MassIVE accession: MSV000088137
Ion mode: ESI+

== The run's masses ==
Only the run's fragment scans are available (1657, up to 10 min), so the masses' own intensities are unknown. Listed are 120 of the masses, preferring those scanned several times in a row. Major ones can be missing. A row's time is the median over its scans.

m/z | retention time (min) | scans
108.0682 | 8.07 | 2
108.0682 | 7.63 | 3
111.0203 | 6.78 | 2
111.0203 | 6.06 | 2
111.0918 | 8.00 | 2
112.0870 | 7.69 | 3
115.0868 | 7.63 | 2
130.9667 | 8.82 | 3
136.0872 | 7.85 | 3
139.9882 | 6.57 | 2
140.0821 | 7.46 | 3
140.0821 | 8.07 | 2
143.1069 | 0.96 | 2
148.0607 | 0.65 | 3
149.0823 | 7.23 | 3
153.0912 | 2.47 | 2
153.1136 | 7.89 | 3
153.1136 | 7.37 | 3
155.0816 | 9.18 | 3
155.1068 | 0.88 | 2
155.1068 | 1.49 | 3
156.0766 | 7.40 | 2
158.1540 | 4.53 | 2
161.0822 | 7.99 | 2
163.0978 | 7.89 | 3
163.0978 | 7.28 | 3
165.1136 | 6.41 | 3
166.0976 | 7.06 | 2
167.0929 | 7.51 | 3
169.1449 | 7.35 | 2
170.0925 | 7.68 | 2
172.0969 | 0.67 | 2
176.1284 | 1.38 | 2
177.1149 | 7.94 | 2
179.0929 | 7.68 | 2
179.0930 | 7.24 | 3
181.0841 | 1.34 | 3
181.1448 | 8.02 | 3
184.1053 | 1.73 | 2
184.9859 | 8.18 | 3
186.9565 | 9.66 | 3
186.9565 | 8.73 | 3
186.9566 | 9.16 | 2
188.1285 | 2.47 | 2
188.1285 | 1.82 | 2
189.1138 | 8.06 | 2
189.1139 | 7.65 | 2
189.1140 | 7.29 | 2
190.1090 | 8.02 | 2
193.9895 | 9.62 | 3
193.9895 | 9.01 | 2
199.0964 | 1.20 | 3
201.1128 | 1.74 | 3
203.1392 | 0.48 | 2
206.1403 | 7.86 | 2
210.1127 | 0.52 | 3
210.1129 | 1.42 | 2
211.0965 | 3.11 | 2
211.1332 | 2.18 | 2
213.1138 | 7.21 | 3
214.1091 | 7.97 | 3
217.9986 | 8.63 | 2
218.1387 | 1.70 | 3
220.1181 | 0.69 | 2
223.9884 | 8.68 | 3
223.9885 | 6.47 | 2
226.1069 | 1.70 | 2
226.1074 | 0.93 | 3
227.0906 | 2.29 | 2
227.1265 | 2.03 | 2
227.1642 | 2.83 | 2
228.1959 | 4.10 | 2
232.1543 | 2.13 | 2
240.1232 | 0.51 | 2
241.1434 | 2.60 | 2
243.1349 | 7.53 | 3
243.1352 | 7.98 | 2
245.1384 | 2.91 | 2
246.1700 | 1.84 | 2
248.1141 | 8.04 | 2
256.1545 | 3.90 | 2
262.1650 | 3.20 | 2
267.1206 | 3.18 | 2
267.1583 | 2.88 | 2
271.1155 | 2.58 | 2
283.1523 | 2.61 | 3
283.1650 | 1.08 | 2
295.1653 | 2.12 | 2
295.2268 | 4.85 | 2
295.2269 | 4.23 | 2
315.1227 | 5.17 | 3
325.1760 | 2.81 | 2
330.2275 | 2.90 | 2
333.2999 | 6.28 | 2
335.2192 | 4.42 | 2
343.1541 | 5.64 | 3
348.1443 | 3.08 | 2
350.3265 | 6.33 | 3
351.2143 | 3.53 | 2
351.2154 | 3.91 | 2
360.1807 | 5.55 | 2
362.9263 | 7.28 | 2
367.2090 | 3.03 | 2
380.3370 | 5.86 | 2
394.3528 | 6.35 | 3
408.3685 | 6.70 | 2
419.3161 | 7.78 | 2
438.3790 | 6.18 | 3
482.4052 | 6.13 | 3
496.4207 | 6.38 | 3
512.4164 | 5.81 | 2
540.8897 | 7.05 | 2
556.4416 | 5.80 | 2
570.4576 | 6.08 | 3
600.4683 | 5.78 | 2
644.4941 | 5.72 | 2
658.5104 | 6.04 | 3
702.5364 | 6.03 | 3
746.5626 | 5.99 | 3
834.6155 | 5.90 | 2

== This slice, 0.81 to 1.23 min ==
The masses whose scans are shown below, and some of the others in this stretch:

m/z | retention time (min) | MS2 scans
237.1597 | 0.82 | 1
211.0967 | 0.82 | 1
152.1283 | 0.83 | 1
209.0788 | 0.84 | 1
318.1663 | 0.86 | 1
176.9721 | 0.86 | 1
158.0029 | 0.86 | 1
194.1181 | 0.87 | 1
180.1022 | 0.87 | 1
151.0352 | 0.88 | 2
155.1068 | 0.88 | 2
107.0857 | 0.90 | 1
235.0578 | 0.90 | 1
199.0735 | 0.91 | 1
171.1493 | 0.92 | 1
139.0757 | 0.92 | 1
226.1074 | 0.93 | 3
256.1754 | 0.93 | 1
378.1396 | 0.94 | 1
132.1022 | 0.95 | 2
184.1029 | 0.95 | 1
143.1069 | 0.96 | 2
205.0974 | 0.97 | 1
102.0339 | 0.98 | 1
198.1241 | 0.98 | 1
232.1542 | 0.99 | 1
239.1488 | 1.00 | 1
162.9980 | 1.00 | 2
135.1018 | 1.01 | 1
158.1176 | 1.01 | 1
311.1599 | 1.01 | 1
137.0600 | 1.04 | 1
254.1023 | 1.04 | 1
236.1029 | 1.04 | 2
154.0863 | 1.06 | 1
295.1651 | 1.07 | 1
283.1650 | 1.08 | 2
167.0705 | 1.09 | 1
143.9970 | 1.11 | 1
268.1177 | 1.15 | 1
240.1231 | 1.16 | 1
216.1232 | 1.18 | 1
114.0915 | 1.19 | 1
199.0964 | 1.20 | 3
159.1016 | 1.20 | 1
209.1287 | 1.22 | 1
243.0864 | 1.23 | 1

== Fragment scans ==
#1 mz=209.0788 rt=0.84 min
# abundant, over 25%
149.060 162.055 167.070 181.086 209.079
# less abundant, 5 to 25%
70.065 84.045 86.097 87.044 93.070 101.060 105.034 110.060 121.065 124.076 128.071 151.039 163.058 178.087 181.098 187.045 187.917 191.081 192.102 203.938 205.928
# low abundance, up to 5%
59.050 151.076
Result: Fragments with one fitting formula: 128.071 C6H10NO2+, 101.060 C5H9O2+, 93.070 C7H9+, 87.044 C4H7O2+, 84.045 C4H6NO+, 70.065 C4H8N+.

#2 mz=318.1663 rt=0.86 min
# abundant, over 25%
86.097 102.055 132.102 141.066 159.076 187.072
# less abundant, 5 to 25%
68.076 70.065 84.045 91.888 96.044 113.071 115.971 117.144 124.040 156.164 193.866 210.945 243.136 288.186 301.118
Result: Tentatively Gly-Glu-Leu, CC(C)CC(NC(=O)C(CCC(=O)O)NC(=O)CN)C(=O)O or a related isomer (C13H23N3O6, [M+H]+). Likely class: Carboxylic acids and derivatives.
Assigned peaks: 70.065: C4H8N+; 84.045: C4H6NO+; 86.097: C5H12N+; 96.044: C5H6NO+; 102.055: C4H8NO2+; 113.071: C5H9N2O+; 124.040: C6H6NO2+; 132.102: C6H14NO2+; 141.066: C6H9N2O2+; 159.076: C6H11N2O3+; 187.072: C7H11N2O4+
Possible structures for C13H23N3O6 [M+H]+ (probability): Gly-Glu-Leu, CC(C)CC(NC(=O)C(CCC(=O)O)NC(=O)CN)C(=O)O, p=33%; Gly-Glu-Ile, CCC(C)C(NC(=O)C(CCC(=O)O)NC(=O)CN)C(=O)O, p=9%; not listed, p=58%

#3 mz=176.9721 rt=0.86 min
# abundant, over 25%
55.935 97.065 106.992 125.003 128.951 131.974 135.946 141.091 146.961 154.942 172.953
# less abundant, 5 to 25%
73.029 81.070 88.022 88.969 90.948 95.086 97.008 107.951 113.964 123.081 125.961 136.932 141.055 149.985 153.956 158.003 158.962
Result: Reads as inorganic or metal-containing ion.

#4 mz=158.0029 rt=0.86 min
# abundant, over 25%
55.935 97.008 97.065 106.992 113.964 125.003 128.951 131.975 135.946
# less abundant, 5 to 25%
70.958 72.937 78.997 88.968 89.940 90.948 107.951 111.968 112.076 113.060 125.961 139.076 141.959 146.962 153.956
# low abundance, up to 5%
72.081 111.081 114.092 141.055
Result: Reads as iron adduct ion (FeC5H10O2+).

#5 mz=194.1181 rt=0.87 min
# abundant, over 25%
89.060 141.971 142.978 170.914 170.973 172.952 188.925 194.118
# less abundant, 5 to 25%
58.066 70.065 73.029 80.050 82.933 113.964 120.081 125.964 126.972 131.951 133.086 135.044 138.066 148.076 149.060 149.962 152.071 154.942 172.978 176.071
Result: The ion is C11H16NO2+. This scan alone may not settle the call. Some main peaks are unassigned, so the spectrum may be mixed.

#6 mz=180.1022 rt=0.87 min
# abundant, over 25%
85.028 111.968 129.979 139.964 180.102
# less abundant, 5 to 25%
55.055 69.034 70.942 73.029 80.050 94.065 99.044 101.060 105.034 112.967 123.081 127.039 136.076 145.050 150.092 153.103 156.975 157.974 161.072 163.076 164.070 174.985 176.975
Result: Losses from the precursor: CH2O to 150.092. Fragments with one fitting formula: 150.092 C9H12NO+, 136.076 C8H10NO+, 123.081 C8H11O+, 101.060 C5H9O2+, 99.044 C5H7O2+, 94.065 C6H8N+, 85.028 C4H5O2+, 80.050 C5H6N+, 73.029 C3H5O2+, 69.034 C4H5O+, 55.055 C4H7+.

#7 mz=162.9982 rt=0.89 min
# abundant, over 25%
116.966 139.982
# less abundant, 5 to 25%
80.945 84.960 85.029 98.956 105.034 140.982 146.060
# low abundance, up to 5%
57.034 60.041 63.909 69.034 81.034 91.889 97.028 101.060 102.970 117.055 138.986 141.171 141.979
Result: Reads as inorganic or metal-containing ion.

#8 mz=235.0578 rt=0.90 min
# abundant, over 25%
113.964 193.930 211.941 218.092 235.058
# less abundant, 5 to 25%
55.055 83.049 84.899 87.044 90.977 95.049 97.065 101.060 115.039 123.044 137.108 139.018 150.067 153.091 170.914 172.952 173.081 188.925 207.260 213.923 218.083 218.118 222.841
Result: Reads as inorganic or metal-containing ion. This scan alone may not settle the call.

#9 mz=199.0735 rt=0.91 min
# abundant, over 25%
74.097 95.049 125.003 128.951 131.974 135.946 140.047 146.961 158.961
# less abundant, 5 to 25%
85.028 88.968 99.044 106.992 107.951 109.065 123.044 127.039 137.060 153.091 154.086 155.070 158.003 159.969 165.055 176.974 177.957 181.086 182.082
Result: Reads as calcium adduct ion (CaC5H16N2O2Na+). This scan alone may not settle the call.

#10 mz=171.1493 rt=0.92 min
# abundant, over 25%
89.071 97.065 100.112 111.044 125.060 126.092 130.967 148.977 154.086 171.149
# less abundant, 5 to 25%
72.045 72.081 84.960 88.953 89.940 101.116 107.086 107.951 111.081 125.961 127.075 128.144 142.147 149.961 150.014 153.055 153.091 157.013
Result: Ion formula probably C9H19N2O+. Some main peaks are unassigned, so the spectrum may be mixed.

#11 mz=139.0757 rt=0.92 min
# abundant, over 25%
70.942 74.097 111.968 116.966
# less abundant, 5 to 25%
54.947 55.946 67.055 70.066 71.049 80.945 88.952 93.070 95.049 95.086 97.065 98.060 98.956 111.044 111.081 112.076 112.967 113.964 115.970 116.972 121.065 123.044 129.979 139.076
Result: Ion formula probably C8H11O2+. Another ion of the same compound would help confirm this. Some main peaks are unassigned, so the spectrum may be mixed.

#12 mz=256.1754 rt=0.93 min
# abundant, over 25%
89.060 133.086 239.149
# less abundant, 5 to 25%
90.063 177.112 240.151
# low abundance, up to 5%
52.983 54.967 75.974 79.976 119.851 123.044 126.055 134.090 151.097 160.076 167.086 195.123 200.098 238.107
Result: Best structure, with high confidence: pentaethylene glycol, OCCOCCOCCOCCOCCO (C10H22O6, [M+NH4]+).
Assigned peaks: 89.060: C4H9O2+ from *CCOCCO; 133.086: C6H13O3+ from *CCOCCOCCO; 151.097: C6H15O4+ from *OCCOCCOCCO; 177.112: C8H17O4+ from *CCOCCOCCOCCO; 239.149: C10H23O6+
Possible structures for C10H22O6 [M+NH4]+ (probability): pentaethylene glycol, OCCOCCOCCOCCOCCO, p=90%; not listed, p=10%

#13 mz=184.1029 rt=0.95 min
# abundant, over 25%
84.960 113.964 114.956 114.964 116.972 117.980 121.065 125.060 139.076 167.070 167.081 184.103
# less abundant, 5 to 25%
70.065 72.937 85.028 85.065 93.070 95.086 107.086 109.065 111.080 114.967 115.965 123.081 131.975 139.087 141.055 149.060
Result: Fragments with one fitting formula: 107.086 C8H11+.

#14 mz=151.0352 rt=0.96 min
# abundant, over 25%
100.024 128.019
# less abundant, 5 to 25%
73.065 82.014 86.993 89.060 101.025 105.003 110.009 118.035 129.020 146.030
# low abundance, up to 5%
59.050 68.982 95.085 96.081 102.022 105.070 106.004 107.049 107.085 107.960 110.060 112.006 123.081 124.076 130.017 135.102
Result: Reads as magnesium adduct ion (MgC5H7N2O2+).

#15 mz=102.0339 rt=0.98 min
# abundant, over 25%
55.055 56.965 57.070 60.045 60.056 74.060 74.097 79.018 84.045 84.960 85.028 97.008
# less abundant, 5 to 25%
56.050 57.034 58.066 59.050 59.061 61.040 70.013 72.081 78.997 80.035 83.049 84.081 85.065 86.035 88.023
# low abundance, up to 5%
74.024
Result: No annotation.

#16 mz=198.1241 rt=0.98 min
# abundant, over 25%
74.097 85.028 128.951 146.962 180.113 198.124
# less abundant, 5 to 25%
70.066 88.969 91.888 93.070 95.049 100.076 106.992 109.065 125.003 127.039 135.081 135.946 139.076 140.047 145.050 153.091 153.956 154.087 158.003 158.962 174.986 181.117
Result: Ion formula probably C9H16N3O2+. The call may need more than this one scan.

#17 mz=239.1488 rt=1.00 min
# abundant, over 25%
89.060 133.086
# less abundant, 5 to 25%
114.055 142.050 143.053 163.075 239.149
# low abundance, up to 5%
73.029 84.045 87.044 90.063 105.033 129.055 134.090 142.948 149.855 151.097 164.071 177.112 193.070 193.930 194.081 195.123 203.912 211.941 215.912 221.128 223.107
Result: Appears at about the same time as scan 12, and together they fit one molecule, C10H22O6, as [M+NH4]+ there and [M+H]+ here. [M+H]+ of C10H22O6; best candidate, uncertain: pentaethylene glycol, OCCOCCOCCOCCOCCO.
Assigned peaks: 89.060: C4H9O2+; 133.086: C6H13O3+; 195.123: C8H19O5+; 239.149: C10H23O6+ (precursor)
Possible structures for C10H22O6 [M+H]+ (probability): pentaethylene glycol, OCCOCCOCCOCCOCCO, p=51%; not listed, p=49%

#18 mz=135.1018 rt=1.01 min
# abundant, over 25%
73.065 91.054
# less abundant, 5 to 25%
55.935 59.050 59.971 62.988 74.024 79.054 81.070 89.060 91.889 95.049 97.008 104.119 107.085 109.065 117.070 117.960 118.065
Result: The ion is C6H15O3+.

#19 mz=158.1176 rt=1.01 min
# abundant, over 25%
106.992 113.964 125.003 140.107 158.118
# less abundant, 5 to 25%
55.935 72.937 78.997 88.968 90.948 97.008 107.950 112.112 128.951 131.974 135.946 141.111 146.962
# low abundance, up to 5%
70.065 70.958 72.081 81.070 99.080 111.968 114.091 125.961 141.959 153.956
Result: The ion is C8H16NO2+. Some main peaks are unassigned, so the spectrum may be mixed.

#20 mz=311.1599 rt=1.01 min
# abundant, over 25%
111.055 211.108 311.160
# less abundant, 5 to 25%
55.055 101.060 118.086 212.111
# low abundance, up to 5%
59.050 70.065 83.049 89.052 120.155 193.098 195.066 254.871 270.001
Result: Ion formula probably C15H23N2O5+. This scan alone may not settle the call.
Assigned peaks: 55.055: C4H7+; 59.050: C3H7O+; 70.065: C4H8N+; 83.049: C5H7O+; 101.060: C5H9O2+; 111.055: C5H7N2O+; 118.086: C5H12NO2+; 193.098: C10H13N2O2+; 195.066: C10H11O4+; 211.108: C10H15N2O3+; 311.160: C15H23N2O5+ (precursor)

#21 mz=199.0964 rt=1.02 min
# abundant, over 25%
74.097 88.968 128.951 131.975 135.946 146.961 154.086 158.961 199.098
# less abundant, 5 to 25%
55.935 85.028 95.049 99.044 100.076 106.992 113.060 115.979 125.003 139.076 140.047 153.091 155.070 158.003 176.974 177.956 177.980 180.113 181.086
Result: The ion is C10H15O4+. This scan alone may not settle the call. Some main peaks are unassigned, so the spectrum may be mixed.

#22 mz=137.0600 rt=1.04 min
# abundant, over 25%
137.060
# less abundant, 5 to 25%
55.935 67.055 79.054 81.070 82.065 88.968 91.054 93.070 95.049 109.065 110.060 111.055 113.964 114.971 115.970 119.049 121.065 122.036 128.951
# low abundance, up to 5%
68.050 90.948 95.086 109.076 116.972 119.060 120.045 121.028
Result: The ion is C8H9O2+.

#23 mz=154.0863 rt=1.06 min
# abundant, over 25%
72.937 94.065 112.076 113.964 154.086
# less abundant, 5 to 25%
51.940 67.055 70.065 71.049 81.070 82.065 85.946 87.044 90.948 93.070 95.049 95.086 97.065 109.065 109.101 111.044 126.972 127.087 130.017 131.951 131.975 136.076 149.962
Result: Ion formula probably C8H12NO2+.

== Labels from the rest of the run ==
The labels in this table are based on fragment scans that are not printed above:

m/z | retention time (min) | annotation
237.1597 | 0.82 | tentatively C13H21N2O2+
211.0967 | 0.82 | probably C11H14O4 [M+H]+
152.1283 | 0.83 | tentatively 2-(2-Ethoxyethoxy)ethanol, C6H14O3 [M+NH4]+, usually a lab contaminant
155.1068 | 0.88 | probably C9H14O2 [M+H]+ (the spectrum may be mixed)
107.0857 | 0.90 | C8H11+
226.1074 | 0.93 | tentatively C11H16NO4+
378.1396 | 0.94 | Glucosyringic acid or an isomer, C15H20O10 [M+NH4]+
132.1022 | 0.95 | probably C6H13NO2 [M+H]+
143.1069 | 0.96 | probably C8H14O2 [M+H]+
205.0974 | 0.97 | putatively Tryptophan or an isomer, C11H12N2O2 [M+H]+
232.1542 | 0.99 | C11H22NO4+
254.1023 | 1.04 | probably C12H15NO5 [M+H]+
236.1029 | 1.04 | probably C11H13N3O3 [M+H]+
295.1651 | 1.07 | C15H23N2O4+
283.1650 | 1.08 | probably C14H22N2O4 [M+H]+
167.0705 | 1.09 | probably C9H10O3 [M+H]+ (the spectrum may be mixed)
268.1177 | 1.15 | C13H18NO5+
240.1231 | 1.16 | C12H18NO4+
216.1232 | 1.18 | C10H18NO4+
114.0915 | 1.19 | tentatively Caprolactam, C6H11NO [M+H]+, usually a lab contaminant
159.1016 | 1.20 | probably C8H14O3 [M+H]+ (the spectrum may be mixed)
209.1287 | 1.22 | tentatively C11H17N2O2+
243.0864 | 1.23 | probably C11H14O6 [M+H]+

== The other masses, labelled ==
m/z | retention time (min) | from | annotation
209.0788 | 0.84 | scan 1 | unknown
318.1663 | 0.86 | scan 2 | tentatively Gly-Glu-Leu or an isomer, C13H23N3O6 [M+H]+
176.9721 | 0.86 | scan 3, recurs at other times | probably an inorganic or metal-containing ion (perhaps background, or a peak's tail)
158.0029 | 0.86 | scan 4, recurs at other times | probably an iron adduct ion (perhaps background, or a peak's tail)
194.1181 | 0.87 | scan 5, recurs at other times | probably C11H16NO2+ (the spectrum may be mixed) (perhaps background, or a peak's tail)
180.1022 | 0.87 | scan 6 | unknown
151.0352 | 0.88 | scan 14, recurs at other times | probably a magnesium adduct ion (perhaps background, or a peak's tail)
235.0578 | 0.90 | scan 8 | probably an inorganic or metal-containing ion
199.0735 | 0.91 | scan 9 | probably a calcium adduct ion
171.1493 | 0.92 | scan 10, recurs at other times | tentatively C9H19N2O+ (the spectrum may be mixed) (perhaps background, or a peak's tail)
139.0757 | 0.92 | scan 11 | tentatively C8H11O2+ (the spectrum may be mixed)
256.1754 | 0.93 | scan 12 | pentaethylene glycol, C10H22O6 [M+NH4]+, usually a lab contaminant
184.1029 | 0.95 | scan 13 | unknown
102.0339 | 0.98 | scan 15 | unknown
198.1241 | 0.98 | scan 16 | tentatively C9H16N3O2+
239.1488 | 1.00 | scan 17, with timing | probably [M+H]+ of the molecule that gives 256.1754 (pentaethylene glycol), usually a lab contaminant
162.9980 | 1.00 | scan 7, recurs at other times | probably an inorganic or metal-containing ion (perhaps background, or a peak's tail)
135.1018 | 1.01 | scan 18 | probably C6H15O3+
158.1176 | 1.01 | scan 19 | probably C8H16NO2+ (the spectrum may be mixed)
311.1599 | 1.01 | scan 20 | tentatively C15H23N2O5+
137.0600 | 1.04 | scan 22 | probably C8H9O2+
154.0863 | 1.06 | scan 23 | tentatively C8H12NO2+
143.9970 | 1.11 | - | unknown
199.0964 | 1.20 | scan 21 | probably C10H15O4+ (the spectrum may be mixed)

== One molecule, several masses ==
- At 0.93 min, 2 masses probably come from one molecule, pentaethylene glycol (C10H22O6), usually a lab contaminant: 256.1754 [M+NH4]+ and 239.1488 [M+H]+.